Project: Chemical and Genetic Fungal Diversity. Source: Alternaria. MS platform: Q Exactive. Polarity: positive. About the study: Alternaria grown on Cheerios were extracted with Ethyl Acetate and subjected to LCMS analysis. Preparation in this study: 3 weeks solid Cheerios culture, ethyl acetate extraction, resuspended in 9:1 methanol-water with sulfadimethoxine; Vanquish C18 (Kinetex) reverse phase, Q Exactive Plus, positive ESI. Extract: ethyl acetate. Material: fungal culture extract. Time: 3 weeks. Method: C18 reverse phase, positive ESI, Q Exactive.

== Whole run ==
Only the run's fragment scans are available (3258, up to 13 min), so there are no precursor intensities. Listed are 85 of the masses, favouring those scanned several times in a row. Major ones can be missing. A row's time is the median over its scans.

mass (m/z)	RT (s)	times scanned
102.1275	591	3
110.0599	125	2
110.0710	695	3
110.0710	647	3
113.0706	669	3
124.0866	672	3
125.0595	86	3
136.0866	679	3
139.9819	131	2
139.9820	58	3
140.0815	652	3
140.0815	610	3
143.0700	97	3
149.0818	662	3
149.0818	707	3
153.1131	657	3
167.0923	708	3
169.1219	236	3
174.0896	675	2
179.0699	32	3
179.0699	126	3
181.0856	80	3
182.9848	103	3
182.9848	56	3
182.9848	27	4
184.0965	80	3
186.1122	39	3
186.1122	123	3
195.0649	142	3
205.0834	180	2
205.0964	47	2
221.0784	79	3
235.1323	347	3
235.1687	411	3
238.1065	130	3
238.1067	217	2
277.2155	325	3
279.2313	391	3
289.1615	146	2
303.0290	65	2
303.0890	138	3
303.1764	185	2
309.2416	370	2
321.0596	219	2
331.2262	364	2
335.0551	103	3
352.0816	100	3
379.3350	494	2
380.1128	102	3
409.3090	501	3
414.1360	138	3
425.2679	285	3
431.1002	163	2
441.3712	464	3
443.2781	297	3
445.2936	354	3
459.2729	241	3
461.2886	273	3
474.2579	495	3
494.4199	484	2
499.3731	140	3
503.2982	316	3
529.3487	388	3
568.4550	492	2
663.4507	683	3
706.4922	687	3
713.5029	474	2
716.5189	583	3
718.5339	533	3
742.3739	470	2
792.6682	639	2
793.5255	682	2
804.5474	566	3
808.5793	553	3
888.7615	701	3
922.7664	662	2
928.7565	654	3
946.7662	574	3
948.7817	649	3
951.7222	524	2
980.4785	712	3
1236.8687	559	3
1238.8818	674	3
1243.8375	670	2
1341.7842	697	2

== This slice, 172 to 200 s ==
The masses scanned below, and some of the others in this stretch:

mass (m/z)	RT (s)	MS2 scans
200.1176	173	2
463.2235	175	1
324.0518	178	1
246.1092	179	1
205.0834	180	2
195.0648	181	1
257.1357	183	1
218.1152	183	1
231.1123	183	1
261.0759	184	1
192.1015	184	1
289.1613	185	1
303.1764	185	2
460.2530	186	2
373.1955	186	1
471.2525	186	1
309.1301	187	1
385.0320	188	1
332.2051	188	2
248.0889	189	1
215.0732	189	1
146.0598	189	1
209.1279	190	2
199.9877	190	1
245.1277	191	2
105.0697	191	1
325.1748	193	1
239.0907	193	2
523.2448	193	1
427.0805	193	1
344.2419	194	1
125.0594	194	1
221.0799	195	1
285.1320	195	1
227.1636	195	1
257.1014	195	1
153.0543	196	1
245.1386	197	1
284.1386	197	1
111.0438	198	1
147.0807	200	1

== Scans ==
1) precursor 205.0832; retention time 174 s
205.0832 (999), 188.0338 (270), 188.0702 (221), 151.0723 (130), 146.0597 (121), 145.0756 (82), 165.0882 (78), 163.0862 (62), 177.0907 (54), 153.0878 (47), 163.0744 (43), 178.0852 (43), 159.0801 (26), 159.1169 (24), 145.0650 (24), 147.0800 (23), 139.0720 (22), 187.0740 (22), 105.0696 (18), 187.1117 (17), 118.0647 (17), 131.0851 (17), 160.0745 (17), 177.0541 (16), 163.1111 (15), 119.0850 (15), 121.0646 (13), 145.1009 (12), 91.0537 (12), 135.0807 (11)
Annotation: Best ion formula, uncertain: C10H14NaO3+. This scan alone may not settle the call.

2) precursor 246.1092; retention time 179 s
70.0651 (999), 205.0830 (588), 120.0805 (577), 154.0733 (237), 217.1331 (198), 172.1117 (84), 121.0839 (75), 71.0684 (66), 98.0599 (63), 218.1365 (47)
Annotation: Ion formula C12H17NNaO3+; adduct and structure open. Another ion of the same compound would help confirm this.
Fragment ions: 70.0651 C4H8N+ (C8H9NaO3 lost); 98.0599 C5H8NO+ (C7H9NaO2 lost); 120.0805 C8H10N+ (C4H7NaO3 lost); 172.1117 C12H14N+; 205.0830 C10H14NaO3+ (C2H3N lost)

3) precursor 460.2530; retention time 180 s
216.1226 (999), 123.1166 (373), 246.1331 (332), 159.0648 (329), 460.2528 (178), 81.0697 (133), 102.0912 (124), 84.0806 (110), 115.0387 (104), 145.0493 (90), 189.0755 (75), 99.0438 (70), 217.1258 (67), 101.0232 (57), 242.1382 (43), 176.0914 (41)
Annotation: Likely formula C22H37NO9 ([M+H]+, ion C22H38NO9+).
Fragment ions: 81.0697 C6H9+; 84.0806 C5H10N+; 99.0438 C5H7O2+; 101.0232 C4H5O3+; 102.0912 C5H12NO+; 115.0387 C5H7O3+; 123.1166 C9H15+; 145.0493 C6H9O4+; 159.0648 C7H11O4+; 176.0914 C7H14NO4+; 189.0755 C8H13O5+; 216.1226 C10H18NO4+; 242.1382 C12H20NO4+; 246.1331 C11H20NO5+; 460.2528 precursor
Ranked candidates for C22H37NO9 [M+H]+: COC(=O)CCC(=O)OC1CC(C)(C)N(CCOC(=O)CCC(=O)OCCO)C(C)(C)C1 (in silico), p=20%; none of these, p=80%

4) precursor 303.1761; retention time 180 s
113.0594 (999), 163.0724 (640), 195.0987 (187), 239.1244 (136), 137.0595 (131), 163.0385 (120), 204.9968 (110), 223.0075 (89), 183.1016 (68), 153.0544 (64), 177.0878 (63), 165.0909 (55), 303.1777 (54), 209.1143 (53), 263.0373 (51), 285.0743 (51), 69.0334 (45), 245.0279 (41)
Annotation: Best ion formula, uncertain: C11H23N6O4+.
Fragment ions: 69.0334 C4H5O+; 113.0594 C6H9O2+ (C5H14N6O2 lost); 163.0724 C6H7N6+; 209.1143 C8H13N6O+; 239.1244 C9H15N6O2+; 303.1777 precursor

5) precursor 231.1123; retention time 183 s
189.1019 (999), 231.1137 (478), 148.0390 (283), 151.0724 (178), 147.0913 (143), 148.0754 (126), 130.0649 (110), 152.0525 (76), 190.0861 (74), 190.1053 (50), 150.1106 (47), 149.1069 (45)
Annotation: Likely formula C13H14N2O2 ([M+H]+, ion C13H15N2O2+).
Fragment ions: 130.0649 C9H8N+ (C4H7NO2 lost); 147.0913 C9H11N2+ (C4H4O2 lost); 148.0390 C8H6NO2+ (C5H9N lost); 148.0754 C9H10NO+ (C4H5NO lost); 149.1069 C9H13N2+ (C4H2O2 lost); 189.1019 C11H13N2O+ (C2H2O lost); 190.0861 C11H12NO2+ (C2H3N lost); 231.1137 precursor

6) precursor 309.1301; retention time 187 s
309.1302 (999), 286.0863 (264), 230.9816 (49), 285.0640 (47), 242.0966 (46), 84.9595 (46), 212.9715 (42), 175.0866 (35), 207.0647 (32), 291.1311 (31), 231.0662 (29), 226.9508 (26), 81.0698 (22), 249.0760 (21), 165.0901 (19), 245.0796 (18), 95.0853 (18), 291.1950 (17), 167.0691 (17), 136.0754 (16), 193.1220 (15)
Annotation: Best ion formula, uncertain: C14H22NaO6+. This scan alone may not settle the call.

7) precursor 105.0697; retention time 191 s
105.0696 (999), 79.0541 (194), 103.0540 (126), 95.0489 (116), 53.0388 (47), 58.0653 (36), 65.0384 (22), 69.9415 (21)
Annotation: Ion formula C8H9+; adduct and structure open.

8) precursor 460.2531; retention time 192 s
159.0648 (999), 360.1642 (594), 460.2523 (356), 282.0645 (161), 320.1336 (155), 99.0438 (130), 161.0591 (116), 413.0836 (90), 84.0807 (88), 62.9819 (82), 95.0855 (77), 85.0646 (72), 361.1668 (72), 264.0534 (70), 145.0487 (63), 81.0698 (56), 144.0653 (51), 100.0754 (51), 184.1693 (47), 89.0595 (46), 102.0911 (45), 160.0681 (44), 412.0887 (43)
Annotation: Likely formula C22H37NO9 ([M+H]+, ion C22H38NO9+).
Fragment ions: 81.0698 C6H9+; 84.0807 C5H10N+; 85.0646 C5H9O+; 89.0595 C4H9O2+; 95.0855 C7H11+; 99.0438 C5H7O2+; 100.0754 C5H10NO+; 102.0911 C5H12NO+; 144.0653 C6H10NO3+; 145.0487 C6H9O4+; 159.0648 C7H11O4+; 161.0591 C10H9O2+; 184.1693 C11H22NO+; 320.1336 C13H22NO8+ (C9H16O lost); 360.1642 C16H26NO8+ (C6H12O lost); 460.2523 precursor
Ranked candidates for C22H37NO9 [M+H]+: COC(=O)CCC(=O)OCCOC(=O)CCC(=O)OCCN1C(C)(C)CC(O)CC1(C)C (in silico), p=18%; none of these, p=82%

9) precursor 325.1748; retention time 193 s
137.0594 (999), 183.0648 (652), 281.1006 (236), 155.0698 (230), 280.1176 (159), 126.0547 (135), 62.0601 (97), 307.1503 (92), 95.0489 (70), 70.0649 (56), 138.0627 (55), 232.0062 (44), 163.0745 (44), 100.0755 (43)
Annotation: Best ion formula, uncertain: C16H25N2O5+. This scan alone may not settle the call.
Fragment ions: 62.0601 C2H8NO+; 70.0649 C4H8N+; 95.0489 C6H7O+; 100.0755 C5H10NO+; 126.0547 C6H8NO2+ (C10H17NO3 lost); 137.0594 C8H9O2+ (C8H16N2O3 lost); 155.0698 C8H11O3+ (C8H14N2O2 lost); 163.0745 C10H11O2+ (C6H14N2O3 lost); 183.0648 C9H11O4+ (C7H14N2O lost); 280.1176 C14H18NO5+ (C2H7N lost)

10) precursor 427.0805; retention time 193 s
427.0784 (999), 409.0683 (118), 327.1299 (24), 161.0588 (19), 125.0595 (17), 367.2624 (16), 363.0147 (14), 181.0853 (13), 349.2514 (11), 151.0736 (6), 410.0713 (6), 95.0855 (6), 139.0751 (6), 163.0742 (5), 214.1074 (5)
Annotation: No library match. No formula scored well. Small ions: 125.0595 C7H9O2+, 95.0855 C7H11+.

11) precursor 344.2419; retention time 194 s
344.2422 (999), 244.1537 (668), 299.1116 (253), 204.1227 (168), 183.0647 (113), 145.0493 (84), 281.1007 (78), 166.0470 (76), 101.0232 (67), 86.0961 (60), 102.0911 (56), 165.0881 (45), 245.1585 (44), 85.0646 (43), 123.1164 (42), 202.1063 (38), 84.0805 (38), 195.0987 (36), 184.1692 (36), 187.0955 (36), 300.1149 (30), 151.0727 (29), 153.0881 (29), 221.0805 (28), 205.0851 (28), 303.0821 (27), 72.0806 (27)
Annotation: Likely formula C18H33NO5 ([M+H]+, ion C18H34NO5+). Likely class: Fatty Acyls. This scan alone may not settle the call.
Fragment ions: 72.0806 C4H10N+; 84.0805 C5H10N+; 85.0646 C5H9O+; 86.0961 C5H12N+; 101.0232 C4H5O3+; 102.0911 C5H12NO+; 123.1164 C9H15+; 145.0493 C6H9O4+ (C12H25NO lost); 183.0647 C9H11O4+; 184.1692 C11H22NO+ (C7H12O4 lost); 187.0955 C9H15O4+ (C9H19NO lost); 202.1063 C9H16NO4+ (C9H18O lost); 204.1227 C9H18NO4+ (C9H16O lost); 244.1537 C12H22NO4+ (C6H12O lost); 344.2422 precursor

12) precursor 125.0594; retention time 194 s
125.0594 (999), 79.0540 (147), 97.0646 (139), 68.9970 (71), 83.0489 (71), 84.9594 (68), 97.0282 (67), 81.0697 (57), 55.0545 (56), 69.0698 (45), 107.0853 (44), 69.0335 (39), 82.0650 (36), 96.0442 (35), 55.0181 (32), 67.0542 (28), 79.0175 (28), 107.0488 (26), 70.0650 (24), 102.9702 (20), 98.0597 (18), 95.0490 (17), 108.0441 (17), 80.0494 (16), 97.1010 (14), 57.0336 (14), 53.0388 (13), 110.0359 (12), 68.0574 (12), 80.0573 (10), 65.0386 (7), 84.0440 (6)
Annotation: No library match. No formula scored well. Neutral losses: CO to 97.0646, C2H2O to 83.0489, CH2O2 to 79.0540, C4H8 to 68.9970. Small ions: 107.0488 C7H7O+, 97.0646 C6H9O+, 97.0282 C5H5O2+, 96.0442 C5H6NO+, 95.0490 C6H7O+, 83.0489 C5H7O+, 81.0697 C6H9+, 80.0494 C5H6N+, 79.0540 C6H7+, 79.0175 C5H3O+, 69.0698 C5H9+, 69.0335 C4H5O+, 67.0542 C5H7+, 57.0336 C3H5O+, 55.0545 C4H7+, 55.0181 C3H3O+, 53.0388 C4H5+.

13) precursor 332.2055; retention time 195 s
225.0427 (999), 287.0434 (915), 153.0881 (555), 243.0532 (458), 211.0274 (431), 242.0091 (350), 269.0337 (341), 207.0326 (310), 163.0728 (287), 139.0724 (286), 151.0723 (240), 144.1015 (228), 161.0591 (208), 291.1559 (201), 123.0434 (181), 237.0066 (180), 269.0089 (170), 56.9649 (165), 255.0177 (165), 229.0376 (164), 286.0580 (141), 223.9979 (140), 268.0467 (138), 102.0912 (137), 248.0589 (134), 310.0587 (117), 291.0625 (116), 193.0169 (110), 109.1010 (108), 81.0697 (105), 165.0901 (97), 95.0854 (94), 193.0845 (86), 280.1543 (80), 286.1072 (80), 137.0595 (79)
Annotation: Best ion formula, uncertain: C16H30NO6+. This scan alone may not settle the call. Much of the strong signal is not assigned to this ion.

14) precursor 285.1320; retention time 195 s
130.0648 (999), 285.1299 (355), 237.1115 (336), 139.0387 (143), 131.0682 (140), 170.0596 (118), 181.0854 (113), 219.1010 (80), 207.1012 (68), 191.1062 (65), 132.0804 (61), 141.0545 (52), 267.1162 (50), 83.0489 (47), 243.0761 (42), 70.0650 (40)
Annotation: Probably not a sample metabolite as such: calcium adduct ion, CaC8H25N2O6+.

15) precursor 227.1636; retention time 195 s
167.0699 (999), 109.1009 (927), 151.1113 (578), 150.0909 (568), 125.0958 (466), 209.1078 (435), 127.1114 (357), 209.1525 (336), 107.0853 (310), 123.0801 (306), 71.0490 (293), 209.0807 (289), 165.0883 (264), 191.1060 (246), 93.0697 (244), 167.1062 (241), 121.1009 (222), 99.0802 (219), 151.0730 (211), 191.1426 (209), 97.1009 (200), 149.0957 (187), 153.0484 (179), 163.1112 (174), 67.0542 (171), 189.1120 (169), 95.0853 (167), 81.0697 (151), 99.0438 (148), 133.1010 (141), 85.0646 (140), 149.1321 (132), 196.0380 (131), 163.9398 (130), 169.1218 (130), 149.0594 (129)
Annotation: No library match. No formula scored well. Neutral losses: H2O to 209.1525, 2 H2O to 191.1426. Small ions: 169.1218 C10H17O2+, 151.1113 C10H15O+, 149.1321 C11H17+, 127.1114 C8H15O+, 125.0958 C8H13O+, 123.0801 C8H11O+, 121.1009 C9H13+, 109.1009 C8H13+, 107.0853 C8H11+, 99.0802 C6H11O+, 99.0438 C5H7O2+, 97.1009 C7H13+, 95.0853 C7H11+, 93.0697 C7H9+, 85.0646 C5H9O+, 81.0697 C6H9+, 71.0490 C4H7O+, 67.0542 C5H7+.

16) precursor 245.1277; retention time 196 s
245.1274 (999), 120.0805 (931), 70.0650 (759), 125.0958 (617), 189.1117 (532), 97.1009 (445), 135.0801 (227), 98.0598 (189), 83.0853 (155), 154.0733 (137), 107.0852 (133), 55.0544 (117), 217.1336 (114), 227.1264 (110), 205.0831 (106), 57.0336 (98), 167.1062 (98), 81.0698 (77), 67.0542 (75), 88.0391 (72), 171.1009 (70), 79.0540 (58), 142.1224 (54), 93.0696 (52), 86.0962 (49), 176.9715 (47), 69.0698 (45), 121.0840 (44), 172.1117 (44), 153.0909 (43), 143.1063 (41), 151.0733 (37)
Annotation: Likely cyclo(L-Phe-D-Pro), O=C1NC(Cc2ccccc2)C(=O)N2CCCC12 or a close isomer (C14H16N2O2, [M+H]+).
Fragment ions: 55.0544 C4H7+ (C10H10N2O2 lost); 57.0336 C3H5O+ (C11H12N2O lost); 67.0542 C5H7+ (C9H10N2O2 lost); 69.0698 C5H9+ (C9H8N2O2 lost); 70.0650 C4H8N+ (C10H9NO2 lost); 79.0540 C6H7+ (C8H10N2O2 lost); 81.0698 C6H9+ (C8H8N2O2 lost); 83.0853 C6H11+ (C8H6N2O2 lost); 86.0962 C5H12N+ (C9H5NO2 lost); 88.0391 C3H6NO2+ (C11H11N lost); 93.0696 C7H9+ (C7H8N2O2 lost); 97.1009 C7H13+ (C7H4N2O2 lost); 98.0598 C5H8NO+ (C9H9NO lost); 107.0852 C8H11+ (C6H6N2O2 lost); 120.0805 C8H10N+ (C6H7NO2 lost); 125.0958 C8H13O+ (C6H4N2O lost); 135.0801 C9H11O+ (C5H6N2O lost); 153.0909 C9H13O2+ (C5H4N2 lost); 154.0733 C7H10N2O2+•; 167.1062 C10H15O2+ (C4H2N2 lost); 172.1117 C12H14N+ (C2H3NO2 lost); 217.1336 C13H17N2O+ (CO lost); 245.1274 precursor
Ranked candidates for C14H16N2O2 [M+H]+: cyclo(L-Phe-D-Pro), O=C1NC(Cc2ccccc2)C(=O)N2CCCC12, p=48%; O=C1NC(=O)C(Cc2ccccc2)N2CCCC12, p=3%; none of these, p=49%

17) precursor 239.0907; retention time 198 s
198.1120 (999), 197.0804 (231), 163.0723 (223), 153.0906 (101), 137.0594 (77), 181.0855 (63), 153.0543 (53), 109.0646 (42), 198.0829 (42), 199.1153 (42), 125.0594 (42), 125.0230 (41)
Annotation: Ion formula C12H15O5+; adduct and structure open. This scan alone may not settle the call. Much of the strong signal is not assigned to this ion.

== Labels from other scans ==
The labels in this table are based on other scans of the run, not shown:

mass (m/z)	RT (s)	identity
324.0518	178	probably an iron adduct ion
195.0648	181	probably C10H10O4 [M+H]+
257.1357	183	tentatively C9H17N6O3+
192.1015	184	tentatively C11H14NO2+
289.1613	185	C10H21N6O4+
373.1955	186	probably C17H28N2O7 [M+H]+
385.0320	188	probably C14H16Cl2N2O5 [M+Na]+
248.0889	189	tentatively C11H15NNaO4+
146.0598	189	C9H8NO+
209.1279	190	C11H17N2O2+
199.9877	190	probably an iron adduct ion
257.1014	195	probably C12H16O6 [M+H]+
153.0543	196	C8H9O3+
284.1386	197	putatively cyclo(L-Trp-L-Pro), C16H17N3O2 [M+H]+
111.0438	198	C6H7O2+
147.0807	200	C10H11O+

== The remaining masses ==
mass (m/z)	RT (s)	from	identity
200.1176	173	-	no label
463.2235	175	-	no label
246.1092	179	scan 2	probably C12H17NNaO3+
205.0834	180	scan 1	tentatively C10H14NaO3+
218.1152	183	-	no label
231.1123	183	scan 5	probably C13H14N2O2 [M+H]+
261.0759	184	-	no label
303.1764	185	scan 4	tentatively C11H23N6O4+
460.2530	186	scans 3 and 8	probably C22H37NO9 [M+H]+
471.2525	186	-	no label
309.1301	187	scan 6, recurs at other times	tentatively C14H22NaO6+ (perhaps background, or a peak's tail)
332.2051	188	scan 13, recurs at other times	tentatively C16H30NO6+ (the spectrum may be mixed) (perhaps background, or a peak's tail)
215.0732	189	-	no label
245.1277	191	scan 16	likely cyclo(L-Phe-D-Pro) or an isomer, C14H16N2O2 [M+H]+
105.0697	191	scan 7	probably C8H9+
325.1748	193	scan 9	tentatively C16H25N2O5+
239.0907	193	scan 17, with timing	probably [M+H-H2O]+ of the molecule that gives 257.1014 (C12H16O6)
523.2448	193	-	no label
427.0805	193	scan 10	no label
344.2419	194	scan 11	probably C18H33NO5 [M+H]+
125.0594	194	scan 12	no label
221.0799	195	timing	probably [M+H-2H2O]+ of the molecule that gives 257.1014 (C12H16O6)
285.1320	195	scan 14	probably a calcium adduct ion
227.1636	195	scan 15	no label
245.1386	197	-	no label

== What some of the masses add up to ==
- At 195 s, 3 masses probably come from one molecule, C12H16O6: 257.1014 [M+H]+, 239.0907 [M+H-H2O]+ and 221.0799 [M+H-2H2O]+.